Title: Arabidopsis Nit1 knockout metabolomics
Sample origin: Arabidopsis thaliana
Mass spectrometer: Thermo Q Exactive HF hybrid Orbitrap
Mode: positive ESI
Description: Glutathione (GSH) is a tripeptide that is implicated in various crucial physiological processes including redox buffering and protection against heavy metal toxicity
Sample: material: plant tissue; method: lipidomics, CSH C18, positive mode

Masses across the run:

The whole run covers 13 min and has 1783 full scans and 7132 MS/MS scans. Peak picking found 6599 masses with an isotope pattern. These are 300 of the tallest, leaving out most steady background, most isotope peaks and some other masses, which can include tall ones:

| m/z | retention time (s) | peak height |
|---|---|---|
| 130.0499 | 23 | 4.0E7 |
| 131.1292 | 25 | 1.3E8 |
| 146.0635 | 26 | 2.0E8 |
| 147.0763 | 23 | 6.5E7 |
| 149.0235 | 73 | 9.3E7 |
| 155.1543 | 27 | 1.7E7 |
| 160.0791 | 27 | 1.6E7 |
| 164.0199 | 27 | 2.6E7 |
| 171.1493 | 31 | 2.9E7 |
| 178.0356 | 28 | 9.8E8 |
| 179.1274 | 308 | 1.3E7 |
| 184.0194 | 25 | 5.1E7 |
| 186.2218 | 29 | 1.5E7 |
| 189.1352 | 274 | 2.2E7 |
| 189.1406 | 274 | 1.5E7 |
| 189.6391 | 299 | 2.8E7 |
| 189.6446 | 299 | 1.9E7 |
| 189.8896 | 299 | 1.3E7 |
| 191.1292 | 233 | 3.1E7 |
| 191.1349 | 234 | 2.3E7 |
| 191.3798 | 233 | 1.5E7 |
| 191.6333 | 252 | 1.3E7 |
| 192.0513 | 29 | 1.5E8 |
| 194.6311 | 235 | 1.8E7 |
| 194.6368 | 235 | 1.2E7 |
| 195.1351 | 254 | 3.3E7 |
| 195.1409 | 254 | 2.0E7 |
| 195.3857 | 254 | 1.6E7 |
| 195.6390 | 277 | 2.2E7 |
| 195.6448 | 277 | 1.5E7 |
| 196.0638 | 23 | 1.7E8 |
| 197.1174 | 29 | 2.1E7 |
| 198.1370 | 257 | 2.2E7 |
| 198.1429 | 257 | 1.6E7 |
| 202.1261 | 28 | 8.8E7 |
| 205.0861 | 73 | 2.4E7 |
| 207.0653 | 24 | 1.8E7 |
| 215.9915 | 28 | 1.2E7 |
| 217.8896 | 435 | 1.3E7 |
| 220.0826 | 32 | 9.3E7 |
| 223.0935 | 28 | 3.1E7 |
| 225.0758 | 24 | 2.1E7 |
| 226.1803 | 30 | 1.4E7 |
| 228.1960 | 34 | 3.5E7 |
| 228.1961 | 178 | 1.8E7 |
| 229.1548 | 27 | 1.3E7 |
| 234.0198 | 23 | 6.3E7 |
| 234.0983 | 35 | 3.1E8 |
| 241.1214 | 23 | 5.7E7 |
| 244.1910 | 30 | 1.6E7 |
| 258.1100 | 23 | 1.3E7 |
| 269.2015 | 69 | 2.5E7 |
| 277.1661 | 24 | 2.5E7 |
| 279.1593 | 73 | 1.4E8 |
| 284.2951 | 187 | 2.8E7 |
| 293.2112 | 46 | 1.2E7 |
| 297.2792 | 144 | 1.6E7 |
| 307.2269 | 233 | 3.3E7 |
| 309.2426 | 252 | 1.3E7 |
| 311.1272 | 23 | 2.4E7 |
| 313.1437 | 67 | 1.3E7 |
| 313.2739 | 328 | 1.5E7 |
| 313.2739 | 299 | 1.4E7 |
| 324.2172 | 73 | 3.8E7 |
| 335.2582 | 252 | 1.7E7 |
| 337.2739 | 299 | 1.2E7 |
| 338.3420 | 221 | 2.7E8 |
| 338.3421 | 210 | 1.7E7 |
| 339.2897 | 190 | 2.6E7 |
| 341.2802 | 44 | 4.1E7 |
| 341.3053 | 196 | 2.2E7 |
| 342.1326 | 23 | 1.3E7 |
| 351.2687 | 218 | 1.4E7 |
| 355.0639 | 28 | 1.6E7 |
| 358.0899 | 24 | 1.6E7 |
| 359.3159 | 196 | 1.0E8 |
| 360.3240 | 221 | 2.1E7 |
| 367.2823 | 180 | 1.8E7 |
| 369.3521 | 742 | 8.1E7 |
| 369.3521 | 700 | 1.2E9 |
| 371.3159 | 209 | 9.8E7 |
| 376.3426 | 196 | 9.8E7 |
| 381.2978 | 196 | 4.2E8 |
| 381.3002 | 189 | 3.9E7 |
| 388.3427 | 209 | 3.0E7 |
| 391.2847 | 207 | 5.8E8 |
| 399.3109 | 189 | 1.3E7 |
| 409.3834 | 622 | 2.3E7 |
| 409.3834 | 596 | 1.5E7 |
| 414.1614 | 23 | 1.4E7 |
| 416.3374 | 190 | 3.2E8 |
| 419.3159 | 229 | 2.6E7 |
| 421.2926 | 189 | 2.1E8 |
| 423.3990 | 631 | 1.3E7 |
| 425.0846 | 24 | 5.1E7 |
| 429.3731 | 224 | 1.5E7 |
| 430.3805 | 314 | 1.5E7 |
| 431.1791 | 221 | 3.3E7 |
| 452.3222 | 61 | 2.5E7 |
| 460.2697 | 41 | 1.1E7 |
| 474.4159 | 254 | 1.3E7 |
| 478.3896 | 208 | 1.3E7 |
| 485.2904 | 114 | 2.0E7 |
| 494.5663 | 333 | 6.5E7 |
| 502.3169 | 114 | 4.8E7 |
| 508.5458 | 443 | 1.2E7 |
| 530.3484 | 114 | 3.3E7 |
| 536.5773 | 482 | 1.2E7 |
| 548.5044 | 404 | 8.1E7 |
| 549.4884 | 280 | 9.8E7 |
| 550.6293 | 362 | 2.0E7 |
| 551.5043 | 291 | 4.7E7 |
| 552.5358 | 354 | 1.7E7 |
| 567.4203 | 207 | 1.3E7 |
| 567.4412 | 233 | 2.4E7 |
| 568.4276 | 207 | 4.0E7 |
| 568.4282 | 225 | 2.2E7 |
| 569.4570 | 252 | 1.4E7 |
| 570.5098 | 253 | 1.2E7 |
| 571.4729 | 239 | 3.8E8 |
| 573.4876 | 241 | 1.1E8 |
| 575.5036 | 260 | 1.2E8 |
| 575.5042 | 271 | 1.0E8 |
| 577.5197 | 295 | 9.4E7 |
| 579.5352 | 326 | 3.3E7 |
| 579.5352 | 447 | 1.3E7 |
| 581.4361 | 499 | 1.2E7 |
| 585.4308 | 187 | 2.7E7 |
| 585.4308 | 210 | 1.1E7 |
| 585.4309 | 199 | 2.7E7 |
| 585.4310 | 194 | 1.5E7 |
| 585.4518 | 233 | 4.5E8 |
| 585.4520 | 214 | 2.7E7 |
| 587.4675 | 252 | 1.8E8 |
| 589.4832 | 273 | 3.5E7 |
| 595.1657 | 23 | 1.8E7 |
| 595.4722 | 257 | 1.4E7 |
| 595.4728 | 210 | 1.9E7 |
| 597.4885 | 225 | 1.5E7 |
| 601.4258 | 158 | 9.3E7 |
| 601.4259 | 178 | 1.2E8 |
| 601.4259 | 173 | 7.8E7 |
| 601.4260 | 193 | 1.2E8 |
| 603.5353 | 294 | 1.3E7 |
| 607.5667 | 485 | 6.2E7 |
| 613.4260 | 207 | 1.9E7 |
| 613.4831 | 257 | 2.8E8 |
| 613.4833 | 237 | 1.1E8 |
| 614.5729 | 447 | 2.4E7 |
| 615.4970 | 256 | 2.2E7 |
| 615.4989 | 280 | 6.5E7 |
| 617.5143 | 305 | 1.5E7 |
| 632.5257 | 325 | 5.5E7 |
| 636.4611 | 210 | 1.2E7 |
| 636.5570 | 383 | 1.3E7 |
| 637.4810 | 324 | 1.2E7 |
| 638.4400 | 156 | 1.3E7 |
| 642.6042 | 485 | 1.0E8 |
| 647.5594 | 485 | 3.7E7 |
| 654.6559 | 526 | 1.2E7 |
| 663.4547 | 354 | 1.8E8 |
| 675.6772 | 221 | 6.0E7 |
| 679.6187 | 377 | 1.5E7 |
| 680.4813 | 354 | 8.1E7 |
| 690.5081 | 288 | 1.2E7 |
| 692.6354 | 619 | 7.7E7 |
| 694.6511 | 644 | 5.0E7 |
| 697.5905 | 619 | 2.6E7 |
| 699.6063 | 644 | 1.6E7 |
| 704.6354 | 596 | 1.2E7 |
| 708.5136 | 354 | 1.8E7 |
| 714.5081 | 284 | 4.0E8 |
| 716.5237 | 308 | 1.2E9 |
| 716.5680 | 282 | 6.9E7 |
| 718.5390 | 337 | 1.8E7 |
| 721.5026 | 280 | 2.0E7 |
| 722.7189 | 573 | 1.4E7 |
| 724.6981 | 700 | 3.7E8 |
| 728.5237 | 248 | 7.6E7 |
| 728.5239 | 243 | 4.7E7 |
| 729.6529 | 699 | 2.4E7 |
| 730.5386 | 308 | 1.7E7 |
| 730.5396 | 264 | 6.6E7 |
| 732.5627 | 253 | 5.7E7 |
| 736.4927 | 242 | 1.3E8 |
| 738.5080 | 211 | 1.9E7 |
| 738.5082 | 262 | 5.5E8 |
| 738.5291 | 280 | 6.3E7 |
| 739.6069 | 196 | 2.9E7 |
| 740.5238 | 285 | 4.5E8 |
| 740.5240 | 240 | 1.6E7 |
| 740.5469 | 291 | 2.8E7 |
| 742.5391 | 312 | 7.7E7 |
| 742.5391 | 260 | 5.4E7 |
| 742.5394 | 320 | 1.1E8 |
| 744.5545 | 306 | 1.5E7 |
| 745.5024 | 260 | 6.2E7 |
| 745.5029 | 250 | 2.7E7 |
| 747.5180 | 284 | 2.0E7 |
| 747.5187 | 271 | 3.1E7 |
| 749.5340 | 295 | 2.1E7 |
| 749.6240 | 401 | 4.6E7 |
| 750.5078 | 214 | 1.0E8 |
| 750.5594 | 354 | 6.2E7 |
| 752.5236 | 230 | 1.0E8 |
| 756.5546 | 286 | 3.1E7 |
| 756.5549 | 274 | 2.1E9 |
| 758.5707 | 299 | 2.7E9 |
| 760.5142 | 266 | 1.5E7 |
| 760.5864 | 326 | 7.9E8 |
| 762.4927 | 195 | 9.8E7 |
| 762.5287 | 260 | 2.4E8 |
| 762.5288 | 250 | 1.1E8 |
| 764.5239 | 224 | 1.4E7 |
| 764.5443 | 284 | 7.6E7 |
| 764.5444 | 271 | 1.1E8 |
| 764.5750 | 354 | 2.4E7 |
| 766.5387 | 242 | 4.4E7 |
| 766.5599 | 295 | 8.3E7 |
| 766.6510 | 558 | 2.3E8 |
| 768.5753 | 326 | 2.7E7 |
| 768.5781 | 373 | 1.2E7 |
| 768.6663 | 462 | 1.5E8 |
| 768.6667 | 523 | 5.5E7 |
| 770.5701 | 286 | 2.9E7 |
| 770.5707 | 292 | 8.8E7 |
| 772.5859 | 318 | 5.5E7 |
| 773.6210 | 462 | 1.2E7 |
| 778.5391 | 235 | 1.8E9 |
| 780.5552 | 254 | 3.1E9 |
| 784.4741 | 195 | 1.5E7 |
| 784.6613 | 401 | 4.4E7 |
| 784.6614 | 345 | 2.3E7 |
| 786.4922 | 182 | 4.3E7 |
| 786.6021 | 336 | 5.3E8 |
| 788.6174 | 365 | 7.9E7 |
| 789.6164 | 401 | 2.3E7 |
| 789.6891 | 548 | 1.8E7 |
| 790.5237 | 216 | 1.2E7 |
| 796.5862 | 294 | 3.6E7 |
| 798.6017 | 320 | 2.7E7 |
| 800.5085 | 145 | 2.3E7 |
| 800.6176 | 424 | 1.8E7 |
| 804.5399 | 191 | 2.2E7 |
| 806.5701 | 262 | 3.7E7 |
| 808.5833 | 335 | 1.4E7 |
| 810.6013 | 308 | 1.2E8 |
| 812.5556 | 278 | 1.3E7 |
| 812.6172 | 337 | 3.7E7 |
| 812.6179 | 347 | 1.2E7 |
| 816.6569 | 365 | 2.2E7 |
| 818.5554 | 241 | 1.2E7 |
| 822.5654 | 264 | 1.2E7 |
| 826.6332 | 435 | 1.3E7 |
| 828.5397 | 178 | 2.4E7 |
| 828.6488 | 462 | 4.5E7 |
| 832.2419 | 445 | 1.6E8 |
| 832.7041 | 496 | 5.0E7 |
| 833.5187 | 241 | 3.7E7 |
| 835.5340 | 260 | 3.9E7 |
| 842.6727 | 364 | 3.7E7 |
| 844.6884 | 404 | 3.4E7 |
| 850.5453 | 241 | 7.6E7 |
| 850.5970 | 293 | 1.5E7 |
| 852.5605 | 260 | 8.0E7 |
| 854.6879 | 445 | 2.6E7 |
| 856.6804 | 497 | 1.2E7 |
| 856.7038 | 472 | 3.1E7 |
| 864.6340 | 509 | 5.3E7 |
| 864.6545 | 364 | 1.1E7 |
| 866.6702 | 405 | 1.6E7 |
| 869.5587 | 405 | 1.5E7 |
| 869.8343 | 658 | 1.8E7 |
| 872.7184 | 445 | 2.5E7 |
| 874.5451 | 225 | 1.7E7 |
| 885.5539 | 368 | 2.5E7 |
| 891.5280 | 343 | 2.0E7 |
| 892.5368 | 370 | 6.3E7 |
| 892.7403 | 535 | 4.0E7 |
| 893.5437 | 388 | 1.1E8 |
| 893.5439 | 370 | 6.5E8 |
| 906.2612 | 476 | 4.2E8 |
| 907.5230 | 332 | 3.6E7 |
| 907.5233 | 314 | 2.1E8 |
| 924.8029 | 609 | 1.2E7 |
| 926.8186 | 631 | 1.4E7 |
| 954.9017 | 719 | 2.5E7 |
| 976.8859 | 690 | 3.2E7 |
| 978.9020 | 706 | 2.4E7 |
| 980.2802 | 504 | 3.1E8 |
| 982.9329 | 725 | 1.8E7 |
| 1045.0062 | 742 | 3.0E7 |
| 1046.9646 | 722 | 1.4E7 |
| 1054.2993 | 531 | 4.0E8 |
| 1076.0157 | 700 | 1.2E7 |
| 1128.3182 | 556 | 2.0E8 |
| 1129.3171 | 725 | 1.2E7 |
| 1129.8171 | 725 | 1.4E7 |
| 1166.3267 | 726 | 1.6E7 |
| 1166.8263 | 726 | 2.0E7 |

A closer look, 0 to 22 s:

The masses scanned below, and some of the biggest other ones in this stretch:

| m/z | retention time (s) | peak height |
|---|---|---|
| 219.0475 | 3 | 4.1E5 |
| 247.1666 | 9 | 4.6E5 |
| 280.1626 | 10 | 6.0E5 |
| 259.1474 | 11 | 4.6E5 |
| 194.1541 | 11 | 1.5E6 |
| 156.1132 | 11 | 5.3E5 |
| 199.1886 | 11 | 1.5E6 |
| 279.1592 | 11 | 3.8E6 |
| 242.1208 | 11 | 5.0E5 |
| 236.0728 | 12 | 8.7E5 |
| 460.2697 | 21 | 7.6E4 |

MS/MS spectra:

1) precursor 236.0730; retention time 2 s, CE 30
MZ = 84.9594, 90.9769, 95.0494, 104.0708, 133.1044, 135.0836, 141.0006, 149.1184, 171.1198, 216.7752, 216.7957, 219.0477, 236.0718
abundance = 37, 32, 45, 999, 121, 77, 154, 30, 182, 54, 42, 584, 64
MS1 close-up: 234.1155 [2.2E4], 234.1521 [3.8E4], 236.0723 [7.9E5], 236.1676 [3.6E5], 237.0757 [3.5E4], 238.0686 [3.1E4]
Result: Precursor loses NH3 to 219.0477. Small ions: 104.0708 C4H10NO2+.

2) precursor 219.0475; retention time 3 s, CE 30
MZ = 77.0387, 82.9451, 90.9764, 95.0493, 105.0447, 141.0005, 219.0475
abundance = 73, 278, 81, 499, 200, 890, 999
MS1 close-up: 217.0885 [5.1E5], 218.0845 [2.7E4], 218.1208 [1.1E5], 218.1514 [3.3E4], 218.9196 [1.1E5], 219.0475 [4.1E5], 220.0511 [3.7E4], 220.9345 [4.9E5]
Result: Likely formula C12H10O2S ([M+H]+, ion C12H11O2S+). (p = 0.97).
Chance of each structure for C12H10O2S [M+H]+: 44% Diphenylsulfone, O=S(=O)(c1ccccc1)c1ccccc1; 56% other
Peaks: 219.0475 precursor; 141.0005 C6H5O2S+ (C6H6 lost); 95.0493 C6H7O+; 77.0387 C6H5+

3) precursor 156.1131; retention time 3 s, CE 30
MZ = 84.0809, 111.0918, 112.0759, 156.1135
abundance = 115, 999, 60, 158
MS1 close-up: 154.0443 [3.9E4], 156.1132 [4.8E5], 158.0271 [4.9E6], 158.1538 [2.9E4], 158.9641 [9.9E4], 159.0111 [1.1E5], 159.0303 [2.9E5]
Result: Likely formula C7H13N3O ([M+H]+, ion C7H14N3O+). (p = 0.71). Likely class: Carboxylic acids and derivatives.
Peaks: 156.1135 precursor; 112.0759 C6H10NO+ (CH4N2 lost); 111.0918 C6H11N2+ (CH3NO lost); 84.0809 C5H10N+ (C2H4N2O lost)

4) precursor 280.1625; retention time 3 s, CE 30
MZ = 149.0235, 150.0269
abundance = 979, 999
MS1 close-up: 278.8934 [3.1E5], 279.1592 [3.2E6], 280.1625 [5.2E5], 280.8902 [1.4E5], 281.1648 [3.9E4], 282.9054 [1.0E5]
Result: Ion formula C16H23O4+; adduct and structure open. The selected precursor is its M+1 isotope peak.

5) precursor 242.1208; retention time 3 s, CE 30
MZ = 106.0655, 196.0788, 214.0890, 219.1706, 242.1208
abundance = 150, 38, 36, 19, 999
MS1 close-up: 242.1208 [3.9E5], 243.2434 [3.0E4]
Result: Likely formula C12H19NO2S ([M+H]+, ion C12H20NO2S+). A better scan would help confirm this. (p = 0.70).
Peaks: 242.1208 precursor; 214.0890 C10H16NO2S+ (C2H4 lost); 196.0788 C10H14NOS+ (C2H6O lost); 106.0655 C7H8N+

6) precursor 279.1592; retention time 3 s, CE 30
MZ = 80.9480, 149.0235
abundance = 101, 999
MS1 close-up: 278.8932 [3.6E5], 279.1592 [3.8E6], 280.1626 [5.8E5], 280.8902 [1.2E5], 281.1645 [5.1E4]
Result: Tentatively Dibutyl phthalate, CCCCOC(=O)c1ccccc1C(=O)OCCCC or a related isomer (C16H22O4, [M+H]+). (p = 0.52).
Chance of each structure for C16H22O4 [M+H]+: 48% Dibutyl phthalate, CCCCOC(=O)c1ccccc1C(=O)OCCCC; 8% Diisobutyl phthalate, CC(C)COC(=O)c1ccccc1C(=O)OCC(C)C; 5% Octyl hydrogen phthalate, CCCCCCCCOC(=O)c1ccccc1C(=O)O; 4% Butyl isobutyl phthalate, CCCCOC(=O)c1ccccc1C(=O)OCC(C)C; 35% other
Peaks: 149.0235 C8H5O3+

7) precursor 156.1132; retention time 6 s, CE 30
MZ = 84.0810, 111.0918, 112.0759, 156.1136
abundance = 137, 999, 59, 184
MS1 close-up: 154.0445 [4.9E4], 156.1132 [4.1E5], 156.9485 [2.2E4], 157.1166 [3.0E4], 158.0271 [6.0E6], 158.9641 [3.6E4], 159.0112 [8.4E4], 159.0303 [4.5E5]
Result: Likely formula C7H13N3O ([M+H]+, ion C7H14N3O+). (p = 0.71). Likely class: Carboxylic acids and derivatives.
Peaks: 156.1136 precursor; 112.0759 C6H10NO+ (CH4N2 lost); 111.0918 C6H11N2+ (CH3NO lost); 84.0810 C5H10N+ (C2H4N2O lost)

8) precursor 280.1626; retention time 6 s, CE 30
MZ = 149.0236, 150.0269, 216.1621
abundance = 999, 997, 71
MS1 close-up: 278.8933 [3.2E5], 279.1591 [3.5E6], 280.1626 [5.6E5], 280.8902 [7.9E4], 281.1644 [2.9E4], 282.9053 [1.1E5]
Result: Likely formula C16H22O4 ([M+H]+, ion C16H23O4+). The selected precursor is its M+1 isotope peak. (p = 0.71)

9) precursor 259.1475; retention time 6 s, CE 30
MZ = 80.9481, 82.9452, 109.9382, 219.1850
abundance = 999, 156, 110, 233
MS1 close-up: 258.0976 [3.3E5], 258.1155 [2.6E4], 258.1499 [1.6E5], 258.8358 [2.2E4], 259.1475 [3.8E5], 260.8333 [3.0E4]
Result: Tentative composition C12H23N2O2S+. This ion alone may not settle the call.

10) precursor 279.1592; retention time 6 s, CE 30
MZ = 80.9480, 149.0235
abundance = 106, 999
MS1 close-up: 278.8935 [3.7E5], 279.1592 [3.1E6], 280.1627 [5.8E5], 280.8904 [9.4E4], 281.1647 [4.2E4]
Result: Tentatively Dibutyl phthalate, CCCCOC(=O)c1ccccc1C(=O)OCCCC or a related isomer (C16H22O4, [M+H]+). (p = 0.52).
Chance of each structure for C16H22O4 [M+H]+: 47% Dibutyl phthalate, CCCCOC(=O)c1ccccc1C(=O)OCCCC; 9% Diisobutyl phthalate, CC(C)COC(=O)c1ccccc1C(=O)OCC(C)C; 6% Octyl hydrogen phthalate, CCCCCCCCOC(=O)c1ccccc1C(=O)O; 4% Butyl isobutyl phthalate, CCCCOC(=O)c1ccccc1C(=O)OCC(C)C; 34% other
Peaks: 149.0235 C8H5O3+

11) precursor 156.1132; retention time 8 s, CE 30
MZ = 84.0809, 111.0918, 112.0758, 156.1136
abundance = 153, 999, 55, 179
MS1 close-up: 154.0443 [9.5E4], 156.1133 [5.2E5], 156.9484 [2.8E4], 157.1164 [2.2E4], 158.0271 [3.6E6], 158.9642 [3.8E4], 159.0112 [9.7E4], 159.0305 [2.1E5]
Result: Likely formula C7H13N3O ([M+H]+, ion C7H14N3O+). (p = 0.71).
Peaks: 156.1136 precursor; 112.0758 C6H10NO+ (CH4N2 lost); 111.0918 C6H11N2+ (CH3NO lost); 84.0809 C5H10N+ (C2H4N2O lost)

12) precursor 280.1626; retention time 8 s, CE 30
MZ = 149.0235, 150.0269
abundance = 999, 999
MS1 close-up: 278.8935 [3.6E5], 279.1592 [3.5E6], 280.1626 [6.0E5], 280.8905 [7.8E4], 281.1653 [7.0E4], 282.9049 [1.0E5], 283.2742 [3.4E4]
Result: Likely formula C16H22O4 ([M+H]+, ion C16H23O4+). (p = 0.72) Likely class: Benzene and substituted derivatives. The selected precursor is its M+1 isotope peak.

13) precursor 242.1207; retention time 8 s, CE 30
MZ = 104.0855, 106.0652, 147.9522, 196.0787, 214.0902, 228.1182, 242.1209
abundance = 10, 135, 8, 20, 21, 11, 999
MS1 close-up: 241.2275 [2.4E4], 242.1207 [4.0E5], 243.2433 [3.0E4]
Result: Likely formula C12H19NO2S ([M+H]+, ion C12H20NO2S+). A better scan would help confirm this. (p = 0.70).
Peaks: 242.1209 precursor; 214.0902 C10H16NO2S+ (C2H4 lost); 196.0787 C10H14NOS+ (C2H6O lost); 106.0652 C7H8N+

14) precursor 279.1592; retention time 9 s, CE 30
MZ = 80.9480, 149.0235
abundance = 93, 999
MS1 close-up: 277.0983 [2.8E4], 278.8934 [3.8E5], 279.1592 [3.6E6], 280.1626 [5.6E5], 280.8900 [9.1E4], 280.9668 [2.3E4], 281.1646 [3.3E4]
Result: Tentatively Dibutyl phthalate, CCCCOC(=O)c1ccccc1C(=O)OCCCC or a related isomer (C16H22O4, [M+H]+). (p = 0.52).
Chance of each structure for C16H22O4 [M+H]+: 47% Dibutyl phthalate, CCCCOC(=O)c1ccccc1C(=O)OCCCC; 3% Diisobutyl phthalate, CC(C)COC(=O)c1ccccc1C(=O)OCC(C)C; 50% other
Peaks: 149.0235 C8H5O3+

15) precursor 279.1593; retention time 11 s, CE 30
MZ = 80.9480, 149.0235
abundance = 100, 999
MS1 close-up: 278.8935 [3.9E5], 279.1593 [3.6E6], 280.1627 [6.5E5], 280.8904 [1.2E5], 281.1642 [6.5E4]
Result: Likely formula C16H22O4 ([M+H]+, ion C16H23O4+). (p = 1.00). Likely class: Benzene and substituted derivatives.
Peaks: 149.0235 C8H5O3+

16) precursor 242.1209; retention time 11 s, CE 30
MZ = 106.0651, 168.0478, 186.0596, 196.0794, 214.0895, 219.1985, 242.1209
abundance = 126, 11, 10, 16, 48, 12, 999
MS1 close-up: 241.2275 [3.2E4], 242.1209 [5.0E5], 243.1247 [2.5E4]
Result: Likely formula C12H19NO2S ([M+H]+, ion C12H20NO2S+). A better scan would help confirm this. (p = 0.70).
Peaks: 242.1209 precursor; 214.0895 C10H16NO2S+ (C2H4 lost); 196.0794 C10H14NOS+ (C2H6O lost); 186.0596 C8H12NO2S+ (C4H8 lost); 168.0478 C8H10NOS+ (C4H10O lost); 106.0651 C7H8N+

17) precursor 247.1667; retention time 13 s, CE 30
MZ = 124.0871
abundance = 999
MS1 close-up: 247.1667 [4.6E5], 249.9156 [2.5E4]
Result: Tentative composition C12H19N6+. (p = 0.74).
Peaks: 124.0871 C6H10N3+

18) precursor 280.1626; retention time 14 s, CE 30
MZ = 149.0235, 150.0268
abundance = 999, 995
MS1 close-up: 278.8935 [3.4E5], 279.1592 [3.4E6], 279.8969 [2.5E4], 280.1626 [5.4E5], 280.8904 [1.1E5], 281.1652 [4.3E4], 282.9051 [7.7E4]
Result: Likely formula C16H22O4 ([M+H]+, ion C16H23O4+). (p = 0.72) Likely class: Benzene and substituted derivatives. The selected precursor is its M+1 isotope peak.

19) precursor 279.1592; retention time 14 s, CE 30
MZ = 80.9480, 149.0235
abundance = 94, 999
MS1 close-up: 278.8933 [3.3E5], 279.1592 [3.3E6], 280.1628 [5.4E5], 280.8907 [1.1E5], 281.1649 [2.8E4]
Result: Tentatively Dibutyl phthalate, CCCCOC(=O)c1ccccc1C(=O)OCCCC or a related isomer (C16H22O4, [M+H]+). (p = 0.52). Likely class: Benzene and substituted derivatives.
Chance of each structure for C16H22O4 [M+H]+: 47% Dibutyl phthalate, CCCCOC(=O)c1ccccc1C(=O)OCCCC; 53% other
Peaks: 149.0235 C8H5O3+

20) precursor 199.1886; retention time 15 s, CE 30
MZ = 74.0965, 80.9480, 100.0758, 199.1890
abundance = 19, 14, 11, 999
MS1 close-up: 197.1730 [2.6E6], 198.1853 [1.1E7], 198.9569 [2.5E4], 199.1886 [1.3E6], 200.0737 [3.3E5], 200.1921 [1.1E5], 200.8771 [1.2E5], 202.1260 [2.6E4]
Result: Tentative composition C12H24NO+. The selected precursor is its M+1 isotope peak. (p = 0.85)

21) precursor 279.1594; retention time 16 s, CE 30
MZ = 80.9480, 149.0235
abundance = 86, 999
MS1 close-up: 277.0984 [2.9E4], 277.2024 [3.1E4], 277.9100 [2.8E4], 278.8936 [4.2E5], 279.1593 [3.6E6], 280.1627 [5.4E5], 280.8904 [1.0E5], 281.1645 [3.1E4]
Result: Tentatively Dibutyl phthalate, CCCCOC(=O)c1ccccc1C(=O)OCCCC or a related isomer (C16H22O4, [M+H]+). (p = 0.52).
Chance of each structure for C16H22O4 [M+H]+: 47% Dibutyl phthalate, CCCCOC(=O)c1ccccc1C(=O)OCCCC; 3% Diisobutyl phthalate, CC(C)COC(=O)c1ccccc1C(=O)OCC(C)C; 50% other
Peaks: 149.0235 C8H5O3+

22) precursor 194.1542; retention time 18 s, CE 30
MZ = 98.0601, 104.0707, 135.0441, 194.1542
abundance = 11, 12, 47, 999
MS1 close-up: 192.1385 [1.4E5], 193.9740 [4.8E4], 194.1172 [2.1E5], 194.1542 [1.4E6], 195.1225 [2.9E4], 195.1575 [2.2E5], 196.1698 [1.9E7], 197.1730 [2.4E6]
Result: Ion formula C12H20NO+; adduct and structure open. This ion alone may not settle the call.

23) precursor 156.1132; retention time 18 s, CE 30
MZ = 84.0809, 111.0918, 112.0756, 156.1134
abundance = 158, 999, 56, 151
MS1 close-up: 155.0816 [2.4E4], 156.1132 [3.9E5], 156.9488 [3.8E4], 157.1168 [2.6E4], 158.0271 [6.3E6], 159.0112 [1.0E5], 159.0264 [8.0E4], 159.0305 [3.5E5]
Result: Likely formula C7H13N3O ([M+H]+, ion C7H14N3O+). (p = 0.71). Likely class: Carboxylic acids and derivatives.
Peaks: 156.1134 precursor; 112.0756 C6H10NO+ (CH4N2 lost); 111.0918 C6H11N2+ (CH3NO lost); 84.0809 C5H10N+ (C2H4N2O lost)

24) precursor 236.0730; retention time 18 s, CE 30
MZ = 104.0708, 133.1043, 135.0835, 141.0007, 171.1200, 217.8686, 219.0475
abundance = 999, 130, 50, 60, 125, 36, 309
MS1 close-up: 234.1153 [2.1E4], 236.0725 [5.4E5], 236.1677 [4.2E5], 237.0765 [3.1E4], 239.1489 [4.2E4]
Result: Precursor loses NH3 to 219.0475. Small ions: 104.0708 C4H10NO2+.

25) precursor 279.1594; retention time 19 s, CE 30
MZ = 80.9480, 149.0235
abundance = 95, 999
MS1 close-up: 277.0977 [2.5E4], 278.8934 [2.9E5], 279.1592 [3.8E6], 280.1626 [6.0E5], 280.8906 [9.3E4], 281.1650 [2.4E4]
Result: Likely formula C16H22O4 ([M+H]+, ion C16H23O4+). (p = 0.77). Likely class: Benzene and substituted derivatives.
Chance of each structure for C16H22O4 [M+H]+: 41% Dibutyl phthalate, CCCCOC(=O)c1ccccc1C(=O)OCCCC; 5% Diisobutyl phthalate, CC(C)COC(=O)c1ccccc1C(=O)OCC(C)C; 4% Octyl hydrogen phthalate, CCCCCCCCOC(=O)c1ccccc1C(=O)O; 50% other
Peaks: 149.0235 C8H5O3+

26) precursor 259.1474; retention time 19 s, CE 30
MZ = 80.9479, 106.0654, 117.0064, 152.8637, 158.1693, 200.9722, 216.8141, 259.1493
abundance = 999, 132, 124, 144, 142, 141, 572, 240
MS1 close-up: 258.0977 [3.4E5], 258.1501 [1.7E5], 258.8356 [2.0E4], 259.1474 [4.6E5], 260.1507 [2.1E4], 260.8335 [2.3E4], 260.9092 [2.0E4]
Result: Tentative composition C12H23N2O2S+. This ion alone may not settle the call.

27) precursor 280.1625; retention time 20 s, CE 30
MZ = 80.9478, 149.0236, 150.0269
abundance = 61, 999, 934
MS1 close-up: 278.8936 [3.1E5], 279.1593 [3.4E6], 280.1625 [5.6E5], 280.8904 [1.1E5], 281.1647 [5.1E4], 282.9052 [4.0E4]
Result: Likely formula C16H22O4 ([M+H]+, ion C16H23O4+). The selected precursor is its M+1 isotope peak. (p = 0.71)

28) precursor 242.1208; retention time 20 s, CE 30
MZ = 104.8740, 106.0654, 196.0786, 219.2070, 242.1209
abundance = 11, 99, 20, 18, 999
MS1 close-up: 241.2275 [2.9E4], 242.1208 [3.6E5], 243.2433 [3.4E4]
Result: Likely formula C12H19NO2S ([M+H]+, ion C12H20NO2S+). A better scan would help confirm this. (p = 0.70).
Peaks: 242.1209 precursor; 196.0786 C10H14NOS+ (C2H6O lost); 106.0654 C7H8N+

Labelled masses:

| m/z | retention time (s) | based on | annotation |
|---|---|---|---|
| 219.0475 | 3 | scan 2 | probably C12H10O2S [M+H]+ |
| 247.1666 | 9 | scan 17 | tentatively C12H19N6+ |
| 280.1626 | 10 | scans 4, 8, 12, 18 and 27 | perhaps an isotope peak of C16H23O4+ |
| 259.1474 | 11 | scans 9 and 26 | tentatively C12H23N2O2S+ |
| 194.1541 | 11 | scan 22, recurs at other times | probably C12H20NO+ (perhaps background, or a peak's tail) |
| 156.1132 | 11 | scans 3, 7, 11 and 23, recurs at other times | probably C7H13N3O [M+H]+ (perhaps background, or a peak's tail) |
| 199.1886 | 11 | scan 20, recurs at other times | perhaps an isotope peak of C12H24NO+ (perhaps background, or a peak's tail) |
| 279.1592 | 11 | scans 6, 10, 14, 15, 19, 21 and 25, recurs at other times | tentatively Dibutyl phthalate or an isomer, C16H22O4 [M+H]+, usually a lab contaminant (perhaps background, or a peak's tail) |
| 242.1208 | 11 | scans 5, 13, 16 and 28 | probably C12H19NO2S [M+H]+ |
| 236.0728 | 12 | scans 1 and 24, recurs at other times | unknown (perhaps background, or a peak's tail) |
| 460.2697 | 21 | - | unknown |